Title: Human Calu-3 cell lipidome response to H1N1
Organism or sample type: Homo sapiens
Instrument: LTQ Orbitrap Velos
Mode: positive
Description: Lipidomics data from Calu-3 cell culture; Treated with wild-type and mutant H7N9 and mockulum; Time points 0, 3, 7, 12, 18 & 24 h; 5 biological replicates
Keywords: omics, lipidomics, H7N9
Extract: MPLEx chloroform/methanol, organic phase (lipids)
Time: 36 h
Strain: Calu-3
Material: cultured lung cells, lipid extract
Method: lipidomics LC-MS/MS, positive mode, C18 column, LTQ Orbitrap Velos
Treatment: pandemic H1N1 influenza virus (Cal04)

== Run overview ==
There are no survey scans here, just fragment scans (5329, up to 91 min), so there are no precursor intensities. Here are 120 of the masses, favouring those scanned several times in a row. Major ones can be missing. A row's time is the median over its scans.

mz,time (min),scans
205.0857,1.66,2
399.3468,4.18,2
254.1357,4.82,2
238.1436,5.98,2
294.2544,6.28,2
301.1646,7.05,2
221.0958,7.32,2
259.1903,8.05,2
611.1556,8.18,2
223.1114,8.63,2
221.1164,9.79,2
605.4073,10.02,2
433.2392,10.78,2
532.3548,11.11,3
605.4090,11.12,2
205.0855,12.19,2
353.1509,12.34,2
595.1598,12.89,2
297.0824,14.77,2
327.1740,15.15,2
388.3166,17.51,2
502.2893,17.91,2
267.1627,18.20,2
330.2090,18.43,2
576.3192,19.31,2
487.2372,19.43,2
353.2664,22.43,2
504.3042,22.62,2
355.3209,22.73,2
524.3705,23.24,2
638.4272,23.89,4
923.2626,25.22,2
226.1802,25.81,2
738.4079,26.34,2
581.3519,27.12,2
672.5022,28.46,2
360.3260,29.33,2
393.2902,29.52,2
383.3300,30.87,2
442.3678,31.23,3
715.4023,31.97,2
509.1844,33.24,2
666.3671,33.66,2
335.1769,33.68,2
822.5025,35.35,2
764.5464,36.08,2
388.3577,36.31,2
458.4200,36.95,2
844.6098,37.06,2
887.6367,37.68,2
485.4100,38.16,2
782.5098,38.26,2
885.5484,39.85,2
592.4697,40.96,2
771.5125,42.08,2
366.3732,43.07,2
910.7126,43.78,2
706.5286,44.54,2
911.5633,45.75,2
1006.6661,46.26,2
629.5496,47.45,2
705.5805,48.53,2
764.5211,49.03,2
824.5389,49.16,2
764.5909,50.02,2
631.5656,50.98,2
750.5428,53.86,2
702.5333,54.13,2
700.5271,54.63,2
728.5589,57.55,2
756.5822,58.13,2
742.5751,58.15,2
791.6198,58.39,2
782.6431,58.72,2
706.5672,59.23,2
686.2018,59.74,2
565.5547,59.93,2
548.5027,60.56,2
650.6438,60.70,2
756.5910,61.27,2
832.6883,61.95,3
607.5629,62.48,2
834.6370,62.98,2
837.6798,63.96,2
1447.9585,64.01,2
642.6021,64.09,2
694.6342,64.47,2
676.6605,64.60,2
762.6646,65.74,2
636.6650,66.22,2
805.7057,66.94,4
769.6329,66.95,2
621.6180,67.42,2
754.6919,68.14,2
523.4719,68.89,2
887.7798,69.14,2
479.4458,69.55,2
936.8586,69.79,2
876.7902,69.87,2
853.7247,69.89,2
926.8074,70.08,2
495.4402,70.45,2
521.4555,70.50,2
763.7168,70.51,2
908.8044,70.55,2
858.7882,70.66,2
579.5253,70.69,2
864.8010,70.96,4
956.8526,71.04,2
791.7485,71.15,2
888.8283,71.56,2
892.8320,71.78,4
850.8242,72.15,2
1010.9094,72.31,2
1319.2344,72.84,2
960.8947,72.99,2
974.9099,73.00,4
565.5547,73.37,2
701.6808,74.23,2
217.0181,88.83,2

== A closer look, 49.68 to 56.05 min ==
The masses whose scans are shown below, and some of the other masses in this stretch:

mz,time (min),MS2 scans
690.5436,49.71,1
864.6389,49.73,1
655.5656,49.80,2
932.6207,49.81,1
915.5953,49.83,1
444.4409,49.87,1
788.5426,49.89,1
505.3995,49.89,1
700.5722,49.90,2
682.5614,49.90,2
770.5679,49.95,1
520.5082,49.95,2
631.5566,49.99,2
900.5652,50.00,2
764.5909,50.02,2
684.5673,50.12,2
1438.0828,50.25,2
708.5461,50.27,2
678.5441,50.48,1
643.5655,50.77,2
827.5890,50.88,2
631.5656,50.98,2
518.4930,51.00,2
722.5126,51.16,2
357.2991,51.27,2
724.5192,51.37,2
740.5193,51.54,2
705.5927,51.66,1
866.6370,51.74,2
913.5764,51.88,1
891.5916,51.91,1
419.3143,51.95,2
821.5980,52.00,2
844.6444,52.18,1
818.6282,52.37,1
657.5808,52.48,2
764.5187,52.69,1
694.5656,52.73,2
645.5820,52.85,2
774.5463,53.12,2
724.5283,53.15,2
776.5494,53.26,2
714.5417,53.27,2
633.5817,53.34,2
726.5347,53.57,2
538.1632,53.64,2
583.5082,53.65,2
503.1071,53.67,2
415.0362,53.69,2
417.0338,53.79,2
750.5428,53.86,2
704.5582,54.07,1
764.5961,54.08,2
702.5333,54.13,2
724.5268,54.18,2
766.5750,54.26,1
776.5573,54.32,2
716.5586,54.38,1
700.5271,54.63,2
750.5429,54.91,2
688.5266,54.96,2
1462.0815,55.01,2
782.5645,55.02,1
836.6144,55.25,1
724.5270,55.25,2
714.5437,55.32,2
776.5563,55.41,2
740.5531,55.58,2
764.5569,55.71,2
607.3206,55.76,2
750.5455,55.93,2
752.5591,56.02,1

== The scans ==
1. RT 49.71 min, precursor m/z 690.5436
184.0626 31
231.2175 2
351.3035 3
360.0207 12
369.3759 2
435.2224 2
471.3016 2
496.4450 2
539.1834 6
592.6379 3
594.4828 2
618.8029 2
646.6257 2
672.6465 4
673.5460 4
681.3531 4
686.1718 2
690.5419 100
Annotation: Ion formula probably C38H77NO7P+. A better scan would help confirm this.

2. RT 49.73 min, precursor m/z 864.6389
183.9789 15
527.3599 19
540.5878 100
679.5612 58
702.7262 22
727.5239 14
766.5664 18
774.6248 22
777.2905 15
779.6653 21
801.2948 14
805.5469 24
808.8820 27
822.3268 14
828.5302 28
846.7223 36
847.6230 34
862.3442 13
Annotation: Ion formula probably C46H90NO13+. A better scan would help confirm this.

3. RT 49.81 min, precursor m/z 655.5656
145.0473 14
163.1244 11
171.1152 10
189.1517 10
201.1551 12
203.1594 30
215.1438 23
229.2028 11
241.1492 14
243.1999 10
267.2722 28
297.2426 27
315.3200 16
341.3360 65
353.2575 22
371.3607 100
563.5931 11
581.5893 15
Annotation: The ion is C43H75O4+. A better scan would help confirm this.

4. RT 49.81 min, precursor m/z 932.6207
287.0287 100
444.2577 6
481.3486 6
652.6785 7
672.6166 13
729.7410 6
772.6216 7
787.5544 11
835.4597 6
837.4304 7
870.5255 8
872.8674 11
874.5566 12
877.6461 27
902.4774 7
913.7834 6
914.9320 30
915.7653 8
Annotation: Assigned product ions: 772.6216 C44H87NO7P+, 652.6785 C46H86N+, 481.3486 C35H45O+. Ion formula probably C49H91NO13P+.

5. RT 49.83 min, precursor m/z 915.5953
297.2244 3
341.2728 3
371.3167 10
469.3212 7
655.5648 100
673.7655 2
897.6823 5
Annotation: Fragments: 655.5648 C43H75O4+, 371.3167 C22H43O4+. Likely formula C49H87O13P ([M+H]+, ion C49H88O13P+). Class: Glycerophospholipids.

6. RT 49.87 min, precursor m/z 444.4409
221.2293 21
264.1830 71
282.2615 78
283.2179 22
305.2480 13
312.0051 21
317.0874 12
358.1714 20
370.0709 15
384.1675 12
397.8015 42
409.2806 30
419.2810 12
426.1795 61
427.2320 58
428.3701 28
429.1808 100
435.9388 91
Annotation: Ion formula probably C27H58NO3+. A better scan would help confirm this. Some main peaks are unassigned, so the spectrum may be mixed.

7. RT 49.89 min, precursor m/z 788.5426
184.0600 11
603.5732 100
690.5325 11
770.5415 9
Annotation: Fragments: 690.5325 C41H72NO7+, 603.5732 C40H75O3+, 184.0600 C8H10NO4+. Tentatively the lipid PS 36:2 (C42H78NO10P, [M+H]+).

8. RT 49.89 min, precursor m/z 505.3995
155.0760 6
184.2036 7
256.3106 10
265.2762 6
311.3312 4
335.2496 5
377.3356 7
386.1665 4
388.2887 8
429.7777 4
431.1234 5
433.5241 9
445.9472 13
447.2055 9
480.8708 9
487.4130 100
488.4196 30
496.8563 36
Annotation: Ion formula probably C30H53N2O4+. A better scan would help confirm this. Some main peaks are unassigned, so the spectrum may be mixed.

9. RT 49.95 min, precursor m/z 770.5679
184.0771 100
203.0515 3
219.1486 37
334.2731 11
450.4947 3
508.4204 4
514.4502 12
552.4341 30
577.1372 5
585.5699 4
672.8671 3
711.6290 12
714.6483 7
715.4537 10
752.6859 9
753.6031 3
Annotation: Ion formula probably C43H81NO8P+.

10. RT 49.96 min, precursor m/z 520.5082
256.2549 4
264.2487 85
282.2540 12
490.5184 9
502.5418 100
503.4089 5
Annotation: Reads as inorganic or metal-containing ion.

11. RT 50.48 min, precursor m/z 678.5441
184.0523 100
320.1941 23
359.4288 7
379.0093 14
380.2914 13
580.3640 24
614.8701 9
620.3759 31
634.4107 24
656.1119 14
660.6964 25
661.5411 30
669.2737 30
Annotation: Ion formula probably C37H77NO7P+.

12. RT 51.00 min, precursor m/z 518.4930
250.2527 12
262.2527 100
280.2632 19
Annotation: Peaks explained: 280.2632 C18H34NO+, 262.2527 C18H32N+. Likely formula C34H65NO3 ([M+H-H2O]+, ion C34H64NO2+).

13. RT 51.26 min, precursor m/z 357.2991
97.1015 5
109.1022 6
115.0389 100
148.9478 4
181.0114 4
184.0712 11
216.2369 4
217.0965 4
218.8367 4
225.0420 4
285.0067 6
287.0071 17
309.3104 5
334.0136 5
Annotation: Assigned product ions: 115.0389 C5H7O3+, 97.1015 C7H13+. Likely formula C21H40O4 ([M+H]+, ion C21H41O4+).

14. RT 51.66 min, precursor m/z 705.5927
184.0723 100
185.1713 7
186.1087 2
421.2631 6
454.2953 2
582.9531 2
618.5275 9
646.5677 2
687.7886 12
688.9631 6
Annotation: Fragments are those of a sphingomyelin. Mass fits SM 34:0;O2, C39H81N2O6P, as [M+H]+. Sum composition; the individual chains are not resolved.

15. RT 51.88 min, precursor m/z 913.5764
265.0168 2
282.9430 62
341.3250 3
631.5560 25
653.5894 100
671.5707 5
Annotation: Tentatively the lipid PI 38:2 (C47H87O13P, [M+Na]+).

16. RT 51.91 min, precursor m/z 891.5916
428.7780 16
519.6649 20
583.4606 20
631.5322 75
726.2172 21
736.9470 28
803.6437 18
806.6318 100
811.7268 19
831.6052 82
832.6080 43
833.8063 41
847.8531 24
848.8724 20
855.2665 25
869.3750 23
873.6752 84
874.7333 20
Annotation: Elutes with scan 15, and together they fit one molecule, C47H87O13P, as [M+Na]+ there and [M+H]+ here. The ion is then C47H88O13P+.

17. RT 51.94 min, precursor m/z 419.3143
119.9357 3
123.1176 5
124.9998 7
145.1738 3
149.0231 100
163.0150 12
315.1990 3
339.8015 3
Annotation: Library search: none. Formula candidates: C26H43O4+ 0.23.

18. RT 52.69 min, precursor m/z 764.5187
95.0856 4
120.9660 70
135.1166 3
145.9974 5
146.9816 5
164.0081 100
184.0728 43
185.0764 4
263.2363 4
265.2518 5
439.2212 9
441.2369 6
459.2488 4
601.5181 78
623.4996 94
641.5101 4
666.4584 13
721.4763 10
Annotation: Fragment formulas: 721.4763 C39H71NaO8P+, 441.2369 C21H39NaO6P+, 439.2212 C21H37NaO6P+, 164.0081 C2H8NNaO4P+. The ion is C41H76NNaO8P+.

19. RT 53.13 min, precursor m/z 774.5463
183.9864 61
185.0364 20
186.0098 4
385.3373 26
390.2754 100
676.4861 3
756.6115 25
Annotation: The ion is C45H77NO7P+. A better scan would help confirm this.

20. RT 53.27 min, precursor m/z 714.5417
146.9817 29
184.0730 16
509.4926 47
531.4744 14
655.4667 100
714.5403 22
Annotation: Assigned ions: 655.4667 C35H69NaO7P+, 509.4926 C33H65O3+. Probably PC O-30:0, C38H78NO7P, as [M+Na]+.

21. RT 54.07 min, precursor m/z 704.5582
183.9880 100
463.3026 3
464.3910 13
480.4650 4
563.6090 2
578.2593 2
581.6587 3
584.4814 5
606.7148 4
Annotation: Ion formula probably C39H79NO7P+. A better scan would help confirm this.

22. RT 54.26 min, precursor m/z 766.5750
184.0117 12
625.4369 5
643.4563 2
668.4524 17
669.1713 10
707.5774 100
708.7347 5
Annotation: Ion formula probably C44H81NO7P+. A better scan would help confirm this.

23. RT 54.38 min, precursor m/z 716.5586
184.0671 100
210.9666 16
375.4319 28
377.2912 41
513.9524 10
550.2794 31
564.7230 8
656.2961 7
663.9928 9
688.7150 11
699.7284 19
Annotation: Ion formula probably C40H79NO7P+. Some main peaks are unassigned, so the spectrum may be mixed.

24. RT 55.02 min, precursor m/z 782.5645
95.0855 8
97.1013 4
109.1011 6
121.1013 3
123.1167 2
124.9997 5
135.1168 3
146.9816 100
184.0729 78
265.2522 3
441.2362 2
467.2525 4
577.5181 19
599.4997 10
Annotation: Peaks explained: 146.9816 C2H5NaO4P+, 95.0855 C7H11+. C42H82NO8P, [M+Na]+: PC 34:1 or an isomer (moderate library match).

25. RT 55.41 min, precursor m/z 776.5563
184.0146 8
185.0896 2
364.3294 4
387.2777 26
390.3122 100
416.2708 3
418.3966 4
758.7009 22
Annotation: The ion is C45H79NO7P+. Class: Glycerophospholipids. A better scan would help confirm this.

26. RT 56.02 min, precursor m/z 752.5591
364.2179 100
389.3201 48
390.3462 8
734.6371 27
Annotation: Tentatively the lipid PE 38:3 (C43H80NO8P, [M+H-H2O]+).

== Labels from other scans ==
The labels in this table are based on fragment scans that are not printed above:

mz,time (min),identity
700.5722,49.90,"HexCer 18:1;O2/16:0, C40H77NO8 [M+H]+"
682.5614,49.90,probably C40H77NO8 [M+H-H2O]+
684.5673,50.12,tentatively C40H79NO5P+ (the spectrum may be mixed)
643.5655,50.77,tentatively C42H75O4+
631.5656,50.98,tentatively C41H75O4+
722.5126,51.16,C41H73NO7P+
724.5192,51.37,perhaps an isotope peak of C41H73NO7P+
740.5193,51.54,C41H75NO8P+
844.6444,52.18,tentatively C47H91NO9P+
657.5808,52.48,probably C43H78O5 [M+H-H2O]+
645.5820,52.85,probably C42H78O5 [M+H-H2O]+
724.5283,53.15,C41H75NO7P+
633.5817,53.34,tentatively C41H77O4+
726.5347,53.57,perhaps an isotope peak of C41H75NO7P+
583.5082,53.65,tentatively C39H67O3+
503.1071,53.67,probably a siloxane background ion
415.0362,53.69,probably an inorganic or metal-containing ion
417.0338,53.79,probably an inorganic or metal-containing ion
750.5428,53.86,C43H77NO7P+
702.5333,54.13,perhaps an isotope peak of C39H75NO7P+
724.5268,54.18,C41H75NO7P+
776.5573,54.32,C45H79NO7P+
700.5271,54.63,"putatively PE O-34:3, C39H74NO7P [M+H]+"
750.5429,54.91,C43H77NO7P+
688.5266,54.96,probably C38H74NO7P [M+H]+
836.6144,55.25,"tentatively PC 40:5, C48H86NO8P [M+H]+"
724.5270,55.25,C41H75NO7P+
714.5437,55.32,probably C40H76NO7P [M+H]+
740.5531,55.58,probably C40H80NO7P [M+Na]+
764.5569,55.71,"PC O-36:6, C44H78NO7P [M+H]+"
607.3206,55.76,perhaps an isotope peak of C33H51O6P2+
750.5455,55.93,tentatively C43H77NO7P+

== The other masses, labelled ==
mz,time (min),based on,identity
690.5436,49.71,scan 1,tentatively C38H77NO7P+
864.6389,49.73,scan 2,tentatively C46H90NO13+
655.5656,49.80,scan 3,probably C43H75O4+
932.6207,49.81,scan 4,tentatively C49H91NO13P+
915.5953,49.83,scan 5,probably C49H87O13P [M+H]+
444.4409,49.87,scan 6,tentatively C27H58NO3+ (the spectrum may be mixed)
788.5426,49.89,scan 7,"tentatively PS 36:2, C42H78NO10P [M+H]+"
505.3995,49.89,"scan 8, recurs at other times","tentatively C30H53N2O4+ (the spectrum may be mixed) (perhaps background, or a peak's tail)"
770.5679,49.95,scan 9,tentatively C43H81NO8P+
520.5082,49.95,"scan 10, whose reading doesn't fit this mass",unassigned
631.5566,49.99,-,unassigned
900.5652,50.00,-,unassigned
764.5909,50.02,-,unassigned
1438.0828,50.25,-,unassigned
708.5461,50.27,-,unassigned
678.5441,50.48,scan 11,tentatively C37H77NO7P+
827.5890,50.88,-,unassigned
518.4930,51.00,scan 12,probably C34H65NO3 [M+H-H2O]+
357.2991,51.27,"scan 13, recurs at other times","probably C21H40O4 [M+H]+ (perhaps background, or a peak's tail)"
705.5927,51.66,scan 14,"SM 34:0;O2, C39H81N2O6P [M+H]+"
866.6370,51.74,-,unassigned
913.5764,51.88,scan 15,"tentatively PI 38:2, C47H87O13P [M+Na]+"
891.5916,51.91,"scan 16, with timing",probably [M+H]+ of the molecule that gives 913.5764 (tentatively PI 38:2)
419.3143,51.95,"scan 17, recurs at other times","unassigned (perhaps background, or a peak's tail)"
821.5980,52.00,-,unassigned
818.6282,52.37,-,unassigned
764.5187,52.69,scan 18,C41H76NNaO8P+
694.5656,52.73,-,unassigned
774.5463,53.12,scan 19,probably C45H77NO7P+
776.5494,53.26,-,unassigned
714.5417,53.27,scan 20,"likely PC O-30:0, C38H78NO7P [M+Na]+"
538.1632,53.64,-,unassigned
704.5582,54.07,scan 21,tentatively C39H79NO7P+
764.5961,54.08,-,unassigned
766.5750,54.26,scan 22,tentatively C44H81NO7P+
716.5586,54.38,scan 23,tentatively C40H79NO7P+ (the spectrum may be mixed)
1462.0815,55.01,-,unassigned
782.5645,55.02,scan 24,"tentatively PC 34:1 or an isomer, C42H82NO8P [M+Na]+"
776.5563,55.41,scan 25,probably C45H79NO7P+
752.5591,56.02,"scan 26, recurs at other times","tentatively PE 38:3, C43H80NO8P [M+H-H2O]+ (perhaps background, or a peak's tail)"

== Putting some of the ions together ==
- At 51.88 min, 2 masses probably come from one molecule, tentatively PI 38:2 (C47H87O13P): 913.5764 [M+Na]+ and 891.5916 [M+H]+.